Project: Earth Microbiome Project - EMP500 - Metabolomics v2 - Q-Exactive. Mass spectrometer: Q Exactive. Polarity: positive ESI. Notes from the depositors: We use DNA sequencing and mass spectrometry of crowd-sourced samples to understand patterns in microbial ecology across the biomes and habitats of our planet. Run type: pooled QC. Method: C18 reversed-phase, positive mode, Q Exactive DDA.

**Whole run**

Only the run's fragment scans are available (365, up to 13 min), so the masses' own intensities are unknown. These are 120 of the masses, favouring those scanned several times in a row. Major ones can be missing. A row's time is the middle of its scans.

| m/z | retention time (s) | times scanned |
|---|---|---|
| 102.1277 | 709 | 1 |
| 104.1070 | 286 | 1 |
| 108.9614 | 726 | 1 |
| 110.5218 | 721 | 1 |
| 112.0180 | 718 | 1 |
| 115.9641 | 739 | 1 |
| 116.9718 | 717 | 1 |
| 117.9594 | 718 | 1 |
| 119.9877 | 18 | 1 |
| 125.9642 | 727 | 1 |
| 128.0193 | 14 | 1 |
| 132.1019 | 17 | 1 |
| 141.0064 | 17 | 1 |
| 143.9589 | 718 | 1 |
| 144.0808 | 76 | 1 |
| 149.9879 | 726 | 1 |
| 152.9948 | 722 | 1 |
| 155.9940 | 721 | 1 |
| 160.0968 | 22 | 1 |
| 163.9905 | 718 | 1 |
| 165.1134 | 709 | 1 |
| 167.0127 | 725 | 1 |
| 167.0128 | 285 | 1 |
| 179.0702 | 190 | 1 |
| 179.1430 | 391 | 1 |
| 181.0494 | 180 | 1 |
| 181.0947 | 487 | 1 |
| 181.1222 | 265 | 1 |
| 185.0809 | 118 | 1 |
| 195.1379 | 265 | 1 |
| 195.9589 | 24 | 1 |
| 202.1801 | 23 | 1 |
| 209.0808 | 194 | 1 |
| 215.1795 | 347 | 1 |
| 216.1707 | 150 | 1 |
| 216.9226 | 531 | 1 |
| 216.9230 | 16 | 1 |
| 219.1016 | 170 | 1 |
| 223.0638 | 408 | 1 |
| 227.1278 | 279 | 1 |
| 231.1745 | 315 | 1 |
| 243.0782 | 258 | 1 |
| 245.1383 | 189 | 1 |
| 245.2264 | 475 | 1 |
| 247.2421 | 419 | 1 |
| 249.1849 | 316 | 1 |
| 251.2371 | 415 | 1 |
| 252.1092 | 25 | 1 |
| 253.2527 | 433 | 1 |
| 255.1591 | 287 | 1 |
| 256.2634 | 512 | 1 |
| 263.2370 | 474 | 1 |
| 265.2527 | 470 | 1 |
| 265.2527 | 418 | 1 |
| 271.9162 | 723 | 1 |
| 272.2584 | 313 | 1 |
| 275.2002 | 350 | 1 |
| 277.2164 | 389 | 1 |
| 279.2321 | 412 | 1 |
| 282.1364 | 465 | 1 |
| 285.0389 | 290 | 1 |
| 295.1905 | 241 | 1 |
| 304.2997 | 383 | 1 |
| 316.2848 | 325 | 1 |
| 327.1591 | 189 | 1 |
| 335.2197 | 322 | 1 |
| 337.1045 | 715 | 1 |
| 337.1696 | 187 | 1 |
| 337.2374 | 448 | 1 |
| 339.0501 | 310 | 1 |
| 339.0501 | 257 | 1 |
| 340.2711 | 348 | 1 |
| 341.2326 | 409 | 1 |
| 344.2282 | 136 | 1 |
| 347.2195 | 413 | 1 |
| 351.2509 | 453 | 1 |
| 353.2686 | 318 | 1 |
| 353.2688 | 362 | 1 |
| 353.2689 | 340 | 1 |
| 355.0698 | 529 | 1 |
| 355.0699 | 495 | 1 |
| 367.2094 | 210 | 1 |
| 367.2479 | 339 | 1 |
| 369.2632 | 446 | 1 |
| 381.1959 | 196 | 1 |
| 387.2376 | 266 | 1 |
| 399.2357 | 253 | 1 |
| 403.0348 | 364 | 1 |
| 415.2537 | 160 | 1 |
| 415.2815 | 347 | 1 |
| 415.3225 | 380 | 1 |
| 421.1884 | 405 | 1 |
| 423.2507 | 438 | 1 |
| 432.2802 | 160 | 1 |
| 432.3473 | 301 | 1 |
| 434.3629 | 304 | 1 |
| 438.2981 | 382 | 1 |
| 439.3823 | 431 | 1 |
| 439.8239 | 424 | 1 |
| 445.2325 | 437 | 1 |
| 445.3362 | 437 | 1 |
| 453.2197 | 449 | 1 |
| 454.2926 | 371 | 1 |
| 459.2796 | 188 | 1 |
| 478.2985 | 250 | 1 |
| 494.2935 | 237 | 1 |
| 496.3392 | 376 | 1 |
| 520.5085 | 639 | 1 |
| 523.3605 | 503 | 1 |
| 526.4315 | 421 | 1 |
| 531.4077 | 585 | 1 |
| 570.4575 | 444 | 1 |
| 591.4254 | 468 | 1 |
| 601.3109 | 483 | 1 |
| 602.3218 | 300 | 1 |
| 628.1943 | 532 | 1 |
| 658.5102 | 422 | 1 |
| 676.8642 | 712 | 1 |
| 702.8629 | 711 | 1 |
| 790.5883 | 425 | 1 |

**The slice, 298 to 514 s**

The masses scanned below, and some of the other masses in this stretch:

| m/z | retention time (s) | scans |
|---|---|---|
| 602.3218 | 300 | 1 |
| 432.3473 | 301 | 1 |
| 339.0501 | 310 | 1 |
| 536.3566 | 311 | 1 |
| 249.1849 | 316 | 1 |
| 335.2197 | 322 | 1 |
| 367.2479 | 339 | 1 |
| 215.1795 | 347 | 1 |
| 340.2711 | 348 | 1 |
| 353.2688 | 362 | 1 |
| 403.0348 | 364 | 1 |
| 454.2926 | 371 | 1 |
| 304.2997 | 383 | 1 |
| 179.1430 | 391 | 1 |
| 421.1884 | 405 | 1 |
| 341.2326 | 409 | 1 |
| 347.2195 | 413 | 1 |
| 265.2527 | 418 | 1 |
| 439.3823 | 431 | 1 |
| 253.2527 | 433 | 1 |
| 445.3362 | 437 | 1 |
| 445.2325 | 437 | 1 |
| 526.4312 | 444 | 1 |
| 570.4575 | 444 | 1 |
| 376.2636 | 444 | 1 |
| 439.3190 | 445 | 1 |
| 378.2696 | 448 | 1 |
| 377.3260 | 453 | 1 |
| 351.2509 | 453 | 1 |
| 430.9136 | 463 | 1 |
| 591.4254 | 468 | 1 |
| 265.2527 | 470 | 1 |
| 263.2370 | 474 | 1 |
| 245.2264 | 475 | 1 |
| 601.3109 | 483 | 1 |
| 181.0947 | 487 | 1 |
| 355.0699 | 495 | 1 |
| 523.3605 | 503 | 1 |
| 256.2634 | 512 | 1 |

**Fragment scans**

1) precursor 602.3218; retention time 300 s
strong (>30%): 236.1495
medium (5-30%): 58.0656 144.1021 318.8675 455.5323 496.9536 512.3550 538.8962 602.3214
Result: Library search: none. Candidate ion formulas, none certain: C26H54NO10P2+, score 0.19. Low-mass fragments fit 144.1021 C7H14NO2+, 58.0656 C3H8N+.

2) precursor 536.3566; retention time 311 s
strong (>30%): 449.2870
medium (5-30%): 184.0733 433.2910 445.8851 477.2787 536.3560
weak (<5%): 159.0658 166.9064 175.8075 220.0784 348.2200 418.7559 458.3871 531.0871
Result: Ion formula probably C30H50NO7+. This scan alone may not settle the call.

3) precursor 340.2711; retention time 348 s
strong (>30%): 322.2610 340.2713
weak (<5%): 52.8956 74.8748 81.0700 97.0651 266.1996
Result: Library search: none. Formula: undetermined. Precursor loses H2O to 322.2610. Low-mass fragments fit 97.0651 C6H9O+, 81.0700 C6H9+.

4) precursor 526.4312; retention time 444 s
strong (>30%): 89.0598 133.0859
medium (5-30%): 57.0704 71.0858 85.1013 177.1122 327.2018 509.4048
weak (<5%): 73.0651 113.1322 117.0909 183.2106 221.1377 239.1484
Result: [M+NH4]+ of C27H56O8; a weak lead is CCCCCCCCCCCCCOCCOCCOCCOCCOCCOCCOCCO or something close to it. Estimated probability 0.69. Likely class: Organooxygen compounds.
Peak assignments:
m/z 509.4048 C27H57O8+
m/z 327.2018 C14H31O8+
m/z 239.1484 C10H23O6+
m/z 85.1013 C6H13+
m/z 73.0651 C4H9O+
m/z 71.0858 C5H11+
m/z 57.0704 C4H9+

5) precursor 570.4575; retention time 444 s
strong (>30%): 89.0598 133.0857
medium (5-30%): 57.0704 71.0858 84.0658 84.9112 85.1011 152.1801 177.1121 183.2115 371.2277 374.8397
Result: [M+NH4]+ of C29H60O9; a weak lead is CCCCCCCCCCCCCOCCOCCOCCOCCOCCOCCOCCOCCO or something close to it. Estimated probability 0.54.
Peak assignments:
m/z 371.2277 C16H35O9+
m/z 183.2115 C13H27+
m/z 177.1121 C8H17O4+
m/z 133.0857 C6H13O3+
m/z 89.0598 C4H9O2+
m/z 85.1011 C6H13+
m/z 71.0858 C5H11+
m/z 57.0704 C4H9+

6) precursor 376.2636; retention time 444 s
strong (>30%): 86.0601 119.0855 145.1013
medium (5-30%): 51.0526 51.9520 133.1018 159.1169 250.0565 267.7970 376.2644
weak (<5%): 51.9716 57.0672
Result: Ion formula probably C26H34NO+. Estimated probability 0.58.
Peak assignments:
m/z 376.2644 precursor
m/z 159.1169 C12H15+
m/z 145.1013 C11H13+
m/z 133.1018 C10H13+
m/z 119.0855 C9H11+
m/z 86.0601 C4H8NO+

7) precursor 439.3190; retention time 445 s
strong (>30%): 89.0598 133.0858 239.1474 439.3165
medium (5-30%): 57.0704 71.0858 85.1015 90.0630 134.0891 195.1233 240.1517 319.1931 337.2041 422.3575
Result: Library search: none. Formula: undetermined. Low-mass fragments fit 133.0858 C6H13O3+, 89.0598 C4H9O2+, 85.1015 C6H13+, 71.0858 C5H11+, 57.0704 C4H9+. Commonly read as 133.0858 (polyethylene glycol unit), 89.0598 (polyethylene glycol unit), though other structures fit.

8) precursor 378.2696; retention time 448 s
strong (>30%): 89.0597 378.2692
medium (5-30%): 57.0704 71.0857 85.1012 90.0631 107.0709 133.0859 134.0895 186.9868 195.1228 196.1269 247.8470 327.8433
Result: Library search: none. Formula: undetermined. Low-mass fragments fit 133.0859 C6H13O3+, 89.0597 C4H9O2+, 85.1012 C6H13+, 71.0857 C5H11+, 57.0704 C4H9+. Commonly read as 133.0859 (polyethylene glycol unit), 89.0597 (polyethylene glycol unit), though other structures fit.

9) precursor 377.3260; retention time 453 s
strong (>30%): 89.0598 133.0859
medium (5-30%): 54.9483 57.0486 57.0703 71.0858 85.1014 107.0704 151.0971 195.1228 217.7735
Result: [M+H]+ of C21H44O5; a weak lead is 2-[2-[2-(2-tridecoxyethoxy)ethoxy]ethoxy]ethanol, CCCCCCCCCCCCCOCCOCCOCCOCCO or something close to it. Estimated probability 0.58.
Peak assignments:
m/z 195.1228 C8H19O5+
m/z 151.0971 C6H15O4+
m/z 107.0704 C4H11O3+
m/z 85.1014 C6H13+
m/z 71.0858 C5H11+
m/z 57.0703 C4H9+

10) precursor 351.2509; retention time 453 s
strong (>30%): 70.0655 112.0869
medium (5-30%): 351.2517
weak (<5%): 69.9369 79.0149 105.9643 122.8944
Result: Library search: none. Formula: undetermined. Low-mass fragments fit 112.0869 C5H10N3+, 70.0655 C4H8N+. Commonly read as 70.0655 (proline immonium), though other structures fit.

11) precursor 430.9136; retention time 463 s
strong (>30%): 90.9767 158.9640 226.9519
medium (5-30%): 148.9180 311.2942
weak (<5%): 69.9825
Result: Reads as salt cluster ion. Estimated probability 0.84.

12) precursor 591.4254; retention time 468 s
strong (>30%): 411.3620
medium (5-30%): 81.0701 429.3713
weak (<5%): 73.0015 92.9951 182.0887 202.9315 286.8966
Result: [M+H]+ of C35H58O7; a weak lead is CCC(CCC(C)C1CCC2C3C(=O)C=C4CC(OC5OC(CO)C(O)C(O)C5O)CCC4(C)C3CCC12C)C(C)C or something close to it. Estimated probability 0.63.
Peak assignments:
m/z 429.3713 C29H49O2+
m/z 411.3620 C29H47O+
m/z 81.0701 C6H9+

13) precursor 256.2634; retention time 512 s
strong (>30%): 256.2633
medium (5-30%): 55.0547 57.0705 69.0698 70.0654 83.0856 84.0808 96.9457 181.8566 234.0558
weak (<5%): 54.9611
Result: Ion C16H34NO+, likely [M+H]+ of C16H33NO; structure open. Estimated probability 0.82.
Peak assignments:
m/z 256.2633 precursor
m/z 84.0808 C5H10N+
m/z 83.0856 C6H11+
m/z 70.0654 C4H8N+
m/z 69.0698 C5H9+
m/z 57.0705 C4H9+
m/z 55.0547 C4H7+

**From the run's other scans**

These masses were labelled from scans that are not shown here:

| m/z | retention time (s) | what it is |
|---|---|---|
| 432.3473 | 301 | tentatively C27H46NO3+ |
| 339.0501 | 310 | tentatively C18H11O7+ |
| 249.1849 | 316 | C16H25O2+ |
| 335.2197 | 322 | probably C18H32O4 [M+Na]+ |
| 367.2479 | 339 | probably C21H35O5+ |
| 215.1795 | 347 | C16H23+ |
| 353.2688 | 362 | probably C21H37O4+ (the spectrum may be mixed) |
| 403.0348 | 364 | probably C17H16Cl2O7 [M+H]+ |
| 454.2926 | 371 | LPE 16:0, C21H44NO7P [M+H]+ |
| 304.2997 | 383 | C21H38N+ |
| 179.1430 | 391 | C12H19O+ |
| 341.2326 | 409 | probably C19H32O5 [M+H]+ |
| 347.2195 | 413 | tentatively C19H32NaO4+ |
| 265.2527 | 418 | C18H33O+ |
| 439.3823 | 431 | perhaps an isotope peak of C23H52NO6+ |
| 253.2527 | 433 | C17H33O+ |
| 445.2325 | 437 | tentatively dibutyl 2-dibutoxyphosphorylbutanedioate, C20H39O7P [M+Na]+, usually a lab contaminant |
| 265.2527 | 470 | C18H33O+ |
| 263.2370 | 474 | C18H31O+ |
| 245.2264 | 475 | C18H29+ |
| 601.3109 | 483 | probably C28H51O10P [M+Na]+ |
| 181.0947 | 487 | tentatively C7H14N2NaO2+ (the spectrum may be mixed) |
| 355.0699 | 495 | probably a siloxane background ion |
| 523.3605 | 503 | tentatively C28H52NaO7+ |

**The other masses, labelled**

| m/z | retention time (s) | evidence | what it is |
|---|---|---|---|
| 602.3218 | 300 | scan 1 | unknown |
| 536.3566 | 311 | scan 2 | tentatively C30H50NO7+ |
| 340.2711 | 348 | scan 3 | unknown |
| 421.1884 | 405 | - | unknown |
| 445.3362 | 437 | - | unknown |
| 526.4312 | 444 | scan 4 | tentatively CCCCCCCCCCCCCOCCOCCOCCOCCOCCOCCOCCO or an isomer, C27H56O8 [M+NH4]+, usually a lab contaminant |
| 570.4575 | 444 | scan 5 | tentatively CCCCCCCCCCCCCOCCOCCOCCOCCOCCOCCOCCOCCO or an isomer, C29H60O9 [M+NH4]+, usually a lab contaminant |
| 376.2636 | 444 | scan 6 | tentatively C26H34NO+ |
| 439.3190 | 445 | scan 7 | unknown |
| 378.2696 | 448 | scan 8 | unknown |
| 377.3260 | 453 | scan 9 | tentatively 2-[2-[2-(2-tridecoxyethoxy)ethoxy]ethoxy]ethanol or an isomer, C21H44O5 [M+H]+, usually a lab contaminant |
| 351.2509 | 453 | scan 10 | unknown |
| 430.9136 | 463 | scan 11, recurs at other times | probably a salt cluster ion (perhaps background, or a peak's tail) |
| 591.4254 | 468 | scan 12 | tentatively CCC(CCC(C)C1CCC2C3C(=O)C=C4CC(OC5OC(CO)C(O)C(O)C5O)CCC4(C)C3CCC12C)C(C)C or an isomer, C35H58O7 [M+H]+ |
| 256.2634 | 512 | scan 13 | probably C16H33NO [M+H]+ |